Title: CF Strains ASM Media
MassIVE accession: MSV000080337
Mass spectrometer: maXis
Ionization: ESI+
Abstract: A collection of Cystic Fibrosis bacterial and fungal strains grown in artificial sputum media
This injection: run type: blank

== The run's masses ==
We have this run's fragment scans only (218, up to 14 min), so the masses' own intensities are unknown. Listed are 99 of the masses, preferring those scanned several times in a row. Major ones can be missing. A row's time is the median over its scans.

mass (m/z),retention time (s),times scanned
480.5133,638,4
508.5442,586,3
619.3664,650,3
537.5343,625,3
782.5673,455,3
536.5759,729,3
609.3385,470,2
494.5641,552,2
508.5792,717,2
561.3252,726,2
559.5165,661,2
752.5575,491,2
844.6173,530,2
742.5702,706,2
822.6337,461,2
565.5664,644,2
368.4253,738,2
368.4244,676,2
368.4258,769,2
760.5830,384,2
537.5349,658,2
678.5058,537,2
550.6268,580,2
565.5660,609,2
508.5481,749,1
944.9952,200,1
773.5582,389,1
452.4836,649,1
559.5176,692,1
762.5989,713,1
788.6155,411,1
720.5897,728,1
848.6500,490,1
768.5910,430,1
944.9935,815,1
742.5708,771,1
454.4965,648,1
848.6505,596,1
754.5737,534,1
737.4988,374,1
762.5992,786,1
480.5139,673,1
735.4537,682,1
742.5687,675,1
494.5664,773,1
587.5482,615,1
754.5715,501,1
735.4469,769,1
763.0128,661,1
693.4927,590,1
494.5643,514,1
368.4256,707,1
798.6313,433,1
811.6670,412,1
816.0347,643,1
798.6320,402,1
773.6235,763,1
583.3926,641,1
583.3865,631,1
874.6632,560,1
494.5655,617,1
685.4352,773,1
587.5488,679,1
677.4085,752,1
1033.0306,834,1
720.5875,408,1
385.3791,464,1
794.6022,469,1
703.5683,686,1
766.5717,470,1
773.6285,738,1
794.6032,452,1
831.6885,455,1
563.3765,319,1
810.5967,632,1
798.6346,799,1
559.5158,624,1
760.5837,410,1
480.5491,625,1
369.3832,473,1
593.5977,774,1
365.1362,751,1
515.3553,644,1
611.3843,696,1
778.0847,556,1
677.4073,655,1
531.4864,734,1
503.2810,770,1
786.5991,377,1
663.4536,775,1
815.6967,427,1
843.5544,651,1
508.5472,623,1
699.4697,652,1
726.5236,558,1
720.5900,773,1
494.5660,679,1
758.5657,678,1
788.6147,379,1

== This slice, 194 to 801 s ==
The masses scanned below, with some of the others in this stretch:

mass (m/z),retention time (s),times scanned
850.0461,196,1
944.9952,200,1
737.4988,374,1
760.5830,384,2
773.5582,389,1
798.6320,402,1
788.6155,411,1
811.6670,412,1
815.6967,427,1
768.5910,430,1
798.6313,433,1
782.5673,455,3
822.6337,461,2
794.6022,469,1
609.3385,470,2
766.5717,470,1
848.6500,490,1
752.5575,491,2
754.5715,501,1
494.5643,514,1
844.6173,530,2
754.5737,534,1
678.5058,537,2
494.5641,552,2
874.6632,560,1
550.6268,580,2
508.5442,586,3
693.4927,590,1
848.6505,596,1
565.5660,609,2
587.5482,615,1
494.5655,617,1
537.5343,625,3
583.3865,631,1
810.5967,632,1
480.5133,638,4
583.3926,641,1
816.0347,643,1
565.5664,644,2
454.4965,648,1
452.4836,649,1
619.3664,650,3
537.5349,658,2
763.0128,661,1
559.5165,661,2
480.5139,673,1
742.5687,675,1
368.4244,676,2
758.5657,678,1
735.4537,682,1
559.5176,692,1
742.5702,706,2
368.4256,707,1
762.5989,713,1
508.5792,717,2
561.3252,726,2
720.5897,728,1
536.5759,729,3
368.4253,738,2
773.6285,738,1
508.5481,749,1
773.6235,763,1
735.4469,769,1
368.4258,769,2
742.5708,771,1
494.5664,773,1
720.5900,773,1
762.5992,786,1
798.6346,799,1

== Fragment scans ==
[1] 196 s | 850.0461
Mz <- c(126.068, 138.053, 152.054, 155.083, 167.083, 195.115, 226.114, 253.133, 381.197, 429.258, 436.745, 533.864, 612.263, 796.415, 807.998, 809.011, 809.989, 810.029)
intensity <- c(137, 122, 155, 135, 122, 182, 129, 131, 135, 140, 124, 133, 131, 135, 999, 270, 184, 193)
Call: Losses from the precursor: C3H6 to 807.998. No confident formula. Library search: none.

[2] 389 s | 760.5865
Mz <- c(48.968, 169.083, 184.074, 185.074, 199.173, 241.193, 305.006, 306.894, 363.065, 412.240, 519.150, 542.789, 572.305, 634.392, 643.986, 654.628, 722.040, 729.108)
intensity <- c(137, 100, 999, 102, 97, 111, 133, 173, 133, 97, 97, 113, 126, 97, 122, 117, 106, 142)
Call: PC 34:1, C42H82NO8P, [M+H]+; phosphatidylcholine by its class-specific fragments.
Peak formulas, by exact mass: 184.074: C5H15NO4P+

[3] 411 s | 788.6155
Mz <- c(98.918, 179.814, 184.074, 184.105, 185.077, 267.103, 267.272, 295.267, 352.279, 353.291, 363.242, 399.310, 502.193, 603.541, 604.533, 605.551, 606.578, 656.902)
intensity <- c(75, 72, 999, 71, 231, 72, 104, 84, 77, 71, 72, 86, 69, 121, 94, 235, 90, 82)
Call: Lipid: PC 36:1 (C44H86NO8P, [M+H]+). Sum composition; the individual chains are not resolved.
Peak formulas, by exact mass: 267.103: C17H15O3+ | 399.310: C23H43O5+ | 604.533: C38H70NO4+ | 605.551: C39H73O4+

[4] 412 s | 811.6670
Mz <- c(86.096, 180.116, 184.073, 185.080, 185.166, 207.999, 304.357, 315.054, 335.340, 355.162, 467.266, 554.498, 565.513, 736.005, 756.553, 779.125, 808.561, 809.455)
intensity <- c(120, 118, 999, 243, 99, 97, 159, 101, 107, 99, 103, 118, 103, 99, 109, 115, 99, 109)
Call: Level 3: SM 42:3;O2 | C47H91N2O6P | [M+H]+.
Peak formulas, by exact mass: 86.096: C5H12N+ | 184.073: C5H15NO4P+ | 185.166: C10H21N2O+ | 335.340: C22H43N2+

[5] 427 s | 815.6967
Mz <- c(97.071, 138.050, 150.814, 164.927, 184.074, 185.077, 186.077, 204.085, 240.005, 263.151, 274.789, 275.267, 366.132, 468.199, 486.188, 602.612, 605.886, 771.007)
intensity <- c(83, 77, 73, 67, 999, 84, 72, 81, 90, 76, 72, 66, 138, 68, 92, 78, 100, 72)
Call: Fragments are those of a sphingomyelin. Mass fits SM 42:1;O2, C47H95N2O6P, as [M+H]+.

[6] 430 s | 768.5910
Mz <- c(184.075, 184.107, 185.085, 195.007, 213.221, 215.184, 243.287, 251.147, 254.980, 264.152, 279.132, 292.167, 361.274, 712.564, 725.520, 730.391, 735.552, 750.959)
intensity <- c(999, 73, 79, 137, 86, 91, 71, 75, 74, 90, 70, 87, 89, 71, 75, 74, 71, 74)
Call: Level 3: PC O-36:4 | C44H82NO7P | [M+H]+. Only the total of carbons and double bonds is known.
Peak formulas, by exact mass: 213.221: C14H29O+ | 292.167: C13H27NO4P+ | 361.274: C23H37O3+ | 712.564: C41H79NO6P+

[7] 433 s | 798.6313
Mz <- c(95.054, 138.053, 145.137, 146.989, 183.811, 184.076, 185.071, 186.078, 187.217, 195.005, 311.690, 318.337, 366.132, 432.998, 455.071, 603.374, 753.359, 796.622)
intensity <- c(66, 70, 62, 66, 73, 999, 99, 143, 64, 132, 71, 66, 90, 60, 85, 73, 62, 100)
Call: Best ion formula, uncertain: C46H89NO7P+. A better scan would help confirm this. Estimated probability 0.68.
Peak formulas, by exact mass: 184.076: C12H10NO+ | 195.005: C5H8O6P+

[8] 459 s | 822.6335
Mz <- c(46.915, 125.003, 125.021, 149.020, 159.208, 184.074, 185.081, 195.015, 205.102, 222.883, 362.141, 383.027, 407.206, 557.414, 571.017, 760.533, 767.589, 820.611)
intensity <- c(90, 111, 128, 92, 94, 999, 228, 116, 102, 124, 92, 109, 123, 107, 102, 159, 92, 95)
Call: Lipid: PC O-40:5 (C48H88NO7P, [M+H]+). Sum composition; the individual chains are not resolved.
Peak formulas, by exact mass: 205.102: C16H13+ | 767.589: C45H84O7P+

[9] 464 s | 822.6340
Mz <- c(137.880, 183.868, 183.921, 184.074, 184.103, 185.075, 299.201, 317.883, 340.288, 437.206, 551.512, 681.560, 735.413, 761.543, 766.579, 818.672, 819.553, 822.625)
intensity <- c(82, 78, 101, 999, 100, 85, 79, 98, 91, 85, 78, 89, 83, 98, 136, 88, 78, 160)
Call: Level 3: PC O-40:5 | C48H88NO7P | [M+H]+.
Peak formulas, by exact mass: 184.074: C5H15NO4P+ | 299.201: C20H27O2+ | 340.288: C20H38NO3+ | 681.560: C41H78O5P+ | 766.579: C44H81NO7P+

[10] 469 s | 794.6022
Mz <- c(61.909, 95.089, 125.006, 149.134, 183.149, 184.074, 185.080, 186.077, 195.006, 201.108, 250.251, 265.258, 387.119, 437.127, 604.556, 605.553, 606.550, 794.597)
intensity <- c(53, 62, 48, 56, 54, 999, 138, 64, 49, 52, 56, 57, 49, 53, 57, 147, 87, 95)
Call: [M+H]+ of PC O-38:5, C46H84NO7P (rule-based lipid annotation). Sum composition; the individual chains are not resolved.
Peak formulas, by exact mass: 184.074: C5H15NO4P+ | 195.006: C5H8O6P+ | 794.597: C46H85NO7P+ (precursor)

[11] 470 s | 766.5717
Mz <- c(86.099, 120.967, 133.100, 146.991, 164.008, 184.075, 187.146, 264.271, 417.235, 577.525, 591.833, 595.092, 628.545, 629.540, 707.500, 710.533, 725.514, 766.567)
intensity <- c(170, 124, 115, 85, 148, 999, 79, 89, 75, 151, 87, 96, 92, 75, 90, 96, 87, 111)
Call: Best ion formula, uncertain: C44H81NO7P+. Estimated probability 0.79. Class: Glycerophospholipids.
Peak formulas, by exact mass: 133.100: C10H13+ | 184.075: C12H10NO+ | 628.545: C37H75NO4P+ | 707.500: C41H72O7P+ | 766.567: C44H81NO7P+ (precursor)

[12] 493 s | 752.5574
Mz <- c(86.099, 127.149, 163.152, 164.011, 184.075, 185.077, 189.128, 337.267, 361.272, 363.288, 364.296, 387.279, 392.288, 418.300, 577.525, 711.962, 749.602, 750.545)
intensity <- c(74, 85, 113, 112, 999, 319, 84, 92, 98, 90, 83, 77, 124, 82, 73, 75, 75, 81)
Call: Best ion formula, uncertain: C43H79NO7P+. Estimated probability 0.80.
Peak formulas, by exact mass: 127.149: C9H19+ | 164.011: C4H7NO4P+ | 189.128: C13H17O+ | 361.272: C23H37O3+ | 363.288: C23H39O3+ | 364.296: C19H43NO3P+

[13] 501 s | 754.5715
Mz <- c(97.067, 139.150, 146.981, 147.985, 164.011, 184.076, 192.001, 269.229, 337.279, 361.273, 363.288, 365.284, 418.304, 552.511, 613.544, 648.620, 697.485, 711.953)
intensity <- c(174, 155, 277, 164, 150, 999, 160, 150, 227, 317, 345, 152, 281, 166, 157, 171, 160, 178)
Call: Ranked ion formulas (unconfirmed): C41H82NNaO7P+ 0.22. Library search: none.

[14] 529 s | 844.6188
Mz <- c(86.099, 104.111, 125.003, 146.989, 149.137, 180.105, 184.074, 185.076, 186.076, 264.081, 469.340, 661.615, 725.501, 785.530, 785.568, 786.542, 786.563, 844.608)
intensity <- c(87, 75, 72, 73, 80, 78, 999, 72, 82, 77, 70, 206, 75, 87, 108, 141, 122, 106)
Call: Lipid: PC O-42:8 (C50H86NO7P, [M+H]+).
Peak formulas, by exact mass: 661.615: C43H81O4+ | 786.542: C46H77NO7P+

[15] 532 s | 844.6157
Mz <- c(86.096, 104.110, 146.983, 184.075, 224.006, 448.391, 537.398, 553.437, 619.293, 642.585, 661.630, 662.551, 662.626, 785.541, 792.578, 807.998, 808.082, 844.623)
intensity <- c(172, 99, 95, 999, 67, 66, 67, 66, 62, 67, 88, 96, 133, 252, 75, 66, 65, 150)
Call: Losses from the precursor: C3H9N to 785.541. Low-mass fragments fit 86.096 C5H12N+. No confident formula. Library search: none.

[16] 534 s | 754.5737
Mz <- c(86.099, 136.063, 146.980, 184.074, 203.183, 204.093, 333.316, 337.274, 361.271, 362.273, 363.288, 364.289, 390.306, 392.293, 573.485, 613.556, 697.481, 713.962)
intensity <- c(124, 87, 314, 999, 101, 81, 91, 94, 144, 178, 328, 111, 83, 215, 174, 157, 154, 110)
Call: Best ion formula, uncertain: C43H81NO7P+. Estimated probability 0.74. Class: Glycerophospholipids.
Peak formulas, by exact mass: 184.074: C5H15NO4P+ | 333.316: C23H41O+ | 337.274: C21H37O3+ | 361.271: C23H37O3+ | 363.288: C23H39O3+ | 573.485: C37H65O4+ | 613.556: C41H73O3+

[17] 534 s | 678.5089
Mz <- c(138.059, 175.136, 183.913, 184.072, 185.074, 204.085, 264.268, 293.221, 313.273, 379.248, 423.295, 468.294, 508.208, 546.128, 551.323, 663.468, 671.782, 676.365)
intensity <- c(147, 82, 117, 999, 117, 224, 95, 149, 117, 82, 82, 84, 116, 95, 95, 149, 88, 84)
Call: PC 28:0, C36H72NO8P, [M+H]+; phosphatidylcholine by its class-specific fragments. Only the total of carbons and double bonds is known.
Peak formulas, by exact mass: 184.072: C5H15NO4P+ | 264.268: C18H34N+ | 313.273: C19H37O3+

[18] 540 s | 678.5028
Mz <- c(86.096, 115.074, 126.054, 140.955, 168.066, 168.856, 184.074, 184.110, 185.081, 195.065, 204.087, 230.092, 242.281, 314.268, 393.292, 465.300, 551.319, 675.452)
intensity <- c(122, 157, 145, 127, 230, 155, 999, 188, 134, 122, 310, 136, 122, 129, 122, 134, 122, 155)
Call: Tentatively the lipid PC 28:0 (C36H72NO8P, [M+H]+). A better scan would help confirm this. Estimated probability 0.67.
Peak formulas, by exact mass: 86.096: C5H12N+ | 115.074: C6H11O2+ | 126.054: C6H8NO2+ | 168.066: C8H10NO3+ | 184.074: C5H15NO4P+ | 184.110: C6H19NO3P+ | 185.081: C9H13O4+ | 195.065: C10H11O4+ | 204.087: C8H14NO5+ | 230.092: C10H17NO3P+ | 314.268: C18H36NO3+ | 465.300: C23H46O7P+

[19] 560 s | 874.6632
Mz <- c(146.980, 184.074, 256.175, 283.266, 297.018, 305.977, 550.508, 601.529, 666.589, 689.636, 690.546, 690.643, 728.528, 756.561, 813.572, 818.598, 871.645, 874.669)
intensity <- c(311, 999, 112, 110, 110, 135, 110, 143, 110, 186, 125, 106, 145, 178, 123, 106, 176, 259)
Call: Losses from the precursor: C4H8 to 818.598. No confident formula. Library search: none.

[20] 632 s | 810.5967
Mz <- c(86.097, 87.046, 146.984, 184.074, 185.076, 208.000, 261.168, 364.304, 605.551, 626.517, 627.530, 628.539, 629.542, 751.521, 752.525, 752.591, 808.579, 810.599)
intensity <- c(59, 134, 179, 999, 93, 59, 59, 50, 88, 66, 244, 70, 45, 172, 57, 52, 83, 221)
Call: The ion is C44H86NNaO8P+. Estimated probability 0.95. Class: Glycerophospholipids.
Peak formulas, by exact mass: 86.097: C5H12N+ | 146.984: C4H4O4P+ | 261.168: C13H25O5+ | 364.304: C19H42NO5+ | 751.521: C41H77NaO8P+ | 810.599: C44H86NNaO8P+ (precursor)

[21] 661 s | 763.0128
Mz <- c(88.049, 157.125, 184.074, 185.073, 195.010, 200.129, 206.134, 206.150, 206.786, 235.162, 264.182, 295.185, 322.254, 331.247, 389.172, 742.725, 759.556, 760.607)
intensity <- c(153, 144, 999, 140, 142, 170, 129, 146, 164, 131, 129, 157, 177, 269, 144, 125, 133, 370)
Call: No confident formula. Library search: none.

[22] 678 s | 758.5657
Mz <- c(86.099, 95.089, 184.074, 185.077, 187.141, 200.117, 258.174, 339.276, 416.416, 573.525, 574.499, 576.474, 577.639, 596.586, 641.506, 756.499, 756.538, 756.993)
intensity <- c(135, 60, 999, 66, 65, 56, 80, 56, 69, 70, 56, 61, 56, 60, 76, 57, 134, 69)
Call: Lipid: PC 34:2 (C42H80NO8P, [M+H]+). Only the total of carbons and double bonds is known.
Peak formulas, by exact mass: 573.525: C38H69O3+ | 641.506: C41H70O3P+

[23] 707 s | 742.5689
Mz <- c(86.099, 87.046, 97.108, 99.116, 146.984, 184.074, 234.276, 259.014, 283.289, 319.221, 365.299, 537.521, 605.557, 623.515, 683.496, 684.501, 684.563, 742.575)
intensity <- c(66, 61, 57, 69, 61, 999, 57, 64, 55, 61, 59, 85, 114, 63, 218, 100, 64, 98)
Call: Tentatively the lipid PC O-34:3 (C42H80NO7P, [M+H]+). A better scan would help confirm this. Estimated probability 0.68.
Peak formulas, by exact mass: 99.116: C7H15+ | 146.984: C4H4O4P+ | 184.074: C5H15NO4P+ | 537.521: C35H69O3+ | 623.515: C38H72O4P+ | 683.496: C39H72O7P+ | 742.575: C42H81NO7P+ (precursor)

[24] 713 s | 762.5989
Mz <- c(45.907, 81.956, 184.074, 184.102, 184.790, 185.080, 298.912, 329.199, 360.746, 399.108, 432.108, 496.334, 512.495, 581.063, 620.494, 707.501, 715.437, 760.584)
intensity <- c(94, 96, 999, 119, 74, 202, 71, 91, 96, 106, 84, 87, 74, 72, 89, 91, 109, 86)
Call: Lipid: PC 34:0 (C42H84NO8P, [M+H]+). Sum composition; the individual chains are not resolved.
Peak formulas, by exact mass: 184.074: C5H15NO4P+ | 185.080: C9H13O4+

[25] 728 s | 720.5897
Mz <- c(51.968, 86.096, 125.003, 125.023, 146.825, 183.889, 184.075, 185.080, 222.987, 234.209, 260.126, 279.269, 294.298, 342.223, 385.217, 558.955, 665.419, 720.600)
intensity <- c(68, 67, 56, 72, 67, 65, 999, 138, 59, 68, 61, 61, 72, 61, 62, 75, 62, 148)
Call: Level 3: PC O-32:0 | C40H82NO7P | [M+H]+. Sum composition; the individual chains are not resolved.
Peak formulas, by exact mass: 86.096: C5H12N+ | 125.023: C6H5O3+ | 184.075: C12H10NO+ | 260.126: C8H23NO6P+ | 279.269: C19H35O+

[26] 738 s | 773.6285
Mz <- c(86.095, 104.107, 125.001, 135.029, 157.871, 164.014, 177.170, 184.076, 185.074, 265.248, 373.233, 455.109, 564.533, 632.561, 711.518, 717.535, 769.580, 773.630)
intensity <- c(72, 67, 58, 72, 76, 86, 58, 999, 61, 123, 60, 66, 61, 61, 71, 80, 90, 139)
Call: Low-mass fragments fit 104.107 C5H14NO+, 86.095 C5H12N+. No confident formula. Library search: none.

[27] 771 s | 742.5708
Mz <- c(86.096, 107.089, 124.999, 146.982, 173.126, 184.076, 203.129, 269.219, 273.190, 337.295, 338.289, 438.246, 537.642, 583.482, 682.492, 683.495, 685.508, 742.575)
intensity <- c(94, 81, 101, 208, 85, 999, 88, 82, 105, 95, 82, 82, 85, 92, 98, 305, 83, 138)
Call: Best ion formula, uncertain: C40H82NNaO7P+. This ion alone may not settle the call. Estimated probability 0.77.
Peak formulas, by exact mass: 86.096: C5H12N+ | 146.982: C2H5NaO4P+ | 184.076: C12H10NO+ | 203.129: C10H19O4+ | 683.495: C37H73NaO7P+ | 742.575: C40H82NNaO7P+ (precursor)

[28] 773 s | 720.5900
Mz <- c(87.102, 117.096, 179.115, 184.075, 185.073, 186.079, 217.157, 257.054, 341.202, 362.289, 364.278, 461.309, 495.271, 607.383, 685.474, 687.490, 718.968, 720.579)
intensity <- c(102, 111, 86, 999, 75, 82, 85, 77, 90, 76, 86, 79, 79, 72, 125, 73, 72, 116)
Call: ether phosphatidylcholine; PC O-32:0; C40H82NO7P; [M+H]+.
Peak formulas, by exact mass: 184.075: C12H10NO+ | 217.157: C15H21O+

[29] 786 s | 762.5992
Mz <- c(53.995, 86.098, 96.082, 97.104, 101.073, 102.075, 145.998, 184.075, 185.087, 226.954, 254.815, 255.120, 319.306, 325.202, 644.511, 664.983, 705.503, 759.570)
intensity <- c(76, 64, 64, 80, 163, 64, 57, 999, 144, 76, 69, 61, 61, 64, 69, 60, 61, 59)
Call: Lipid: PC 34:0 (C42H84NO8P, [M+H]+). Sum composition; the individual chains are not resolved.
Peak formulas, by exact mass: 86.098: C5H12N+ | 325.202: C18H29O5+

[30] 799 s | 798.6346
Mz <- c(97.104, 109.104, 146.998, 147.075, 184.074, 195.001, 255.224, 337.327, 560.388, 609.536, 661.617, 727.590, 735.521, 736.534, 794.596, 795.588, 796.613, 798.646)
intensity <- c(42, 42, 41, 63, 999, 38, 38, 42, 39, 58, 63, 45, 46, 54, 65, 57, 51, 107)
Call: Level 3: PC O-38:3 | C46H88NO7P | [M+H]+. Only the total of carbons and double bonds is known.
Peak formulas, by exact mass: 609.536: C38H74O3P+ | 661.617: C43H81O4+ | 798.646: C46H89NO7P+ (precursor)

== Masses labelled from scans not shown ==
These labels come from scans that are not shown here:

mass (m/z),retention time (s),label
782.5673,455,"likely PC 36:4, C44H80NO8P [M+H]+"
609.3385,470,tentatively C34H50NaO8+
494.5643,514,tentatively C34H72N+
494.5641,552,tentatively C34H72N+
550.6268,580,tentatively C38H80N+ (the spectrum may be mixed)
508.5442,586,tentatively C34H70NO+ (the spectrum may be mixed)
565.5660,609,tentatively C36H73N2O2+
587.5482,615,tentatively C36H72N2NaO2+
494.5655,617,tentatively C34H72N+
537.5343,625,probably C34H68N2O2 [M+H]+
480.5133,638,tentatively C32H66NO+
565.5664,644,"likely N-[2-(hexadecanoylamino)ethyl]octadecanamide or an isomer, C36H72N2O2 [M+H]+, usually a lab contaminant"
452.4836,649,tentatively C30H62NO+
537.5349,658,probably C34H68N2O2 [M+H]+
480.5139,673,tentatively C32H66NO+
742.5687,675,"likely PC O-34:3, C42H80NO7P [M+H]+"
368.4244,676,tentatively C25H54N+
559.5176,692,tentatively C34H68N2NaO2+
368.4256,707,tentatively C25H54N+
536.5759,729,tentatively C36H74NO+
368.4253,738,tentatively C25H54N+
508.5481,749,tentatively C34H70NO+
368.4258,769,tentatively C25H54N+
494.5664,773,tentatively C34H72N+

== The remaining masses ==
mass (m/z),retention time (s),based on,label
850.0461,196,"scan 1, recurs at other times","unknown (perhaps background, or a peak's tail)"
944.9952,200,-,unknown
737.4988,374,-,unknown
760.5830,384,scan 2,"PC 34:1, C42H82NO8P [M+H]+"
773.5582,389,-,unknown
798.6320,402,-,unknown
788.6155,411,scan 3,"PC 36:1, C44H86NO8P [M+H]+"
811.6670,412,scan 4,"SM 42:3;O2, C47H91N2O6P [M+H]+"
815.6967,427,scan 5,"SM 42:1;O2, C47H95N2O6P [M+H]+"
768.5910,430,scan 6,"PC O-36:4, C44H82NO7P [M+H]+"
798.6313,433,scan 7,tentatively C46H89NO7P+
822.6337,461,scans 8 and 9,"PC O-40:5, C48H88NO7P [M+H]+"
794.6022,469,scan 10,"PC O-38:5, C46H84NO7P [M+H]+"
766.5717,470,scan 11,tentatively C44H81NO7P+
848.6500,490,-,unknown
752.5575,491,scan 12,tentatively C43H79NO7P+
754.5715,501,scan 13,unknown
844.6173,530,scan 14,"PC O-42:8, C50H86NO7P [M+H]+"
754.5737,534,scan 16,tentatively C43H81NO7P+
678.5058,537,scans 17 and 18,"PC 28:0, C36H72NO8P [M+H]+"
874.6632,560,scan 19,unknown
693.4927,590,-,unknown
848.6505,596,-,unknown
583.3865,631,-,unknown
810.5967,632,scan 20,C44H86NNaO8P+
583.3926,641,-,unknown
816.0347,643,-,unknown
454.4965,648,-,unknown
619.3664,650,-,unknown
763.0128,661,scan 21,unknown
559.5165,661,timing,probably [M+Na]+ of the molecule that gives 537.5349 (C34H68N2O2)
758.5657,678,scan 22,"PC 34:2, C42H80NO8P [M+H]+"
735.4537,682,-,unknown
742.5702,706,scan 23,"tentatively PC O-34:3, C42H80NO7P [M+H]+"
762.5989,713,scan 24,"PC 34:0, C42H84NO8P [M+H]+"
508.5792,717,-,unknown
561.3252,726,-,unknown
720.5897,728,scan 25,"PC O-32:0, C40H82NO7P [M+H]+"
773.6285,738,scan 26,unknown
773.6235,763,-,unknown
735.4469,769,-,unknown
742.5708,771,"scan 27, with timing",probably [M+Na]+ of the molecule that gives 720.5900 (PC O-32:0)
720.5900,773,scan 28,"PC O-32:0, C40H82NO7P [M+H]+"
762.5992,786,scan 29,"PC 34:0, C42H84NO8P [M+H]+"
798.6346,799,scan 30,"PC O-38:3, C46H88NO7P [M+H]+"

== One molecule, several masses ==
- At 658 s, 2 masses probably come from one molecule, C34H68N2O2: 537.5349 [M+H]+ and 559.5165 [M+Na]+.
- At 773 s, 2 masses probably come from one molecule, PC O-32:0 (C40H82NO7P): 720.5900 [M+H]+ and 742.5708 [M+Na]+.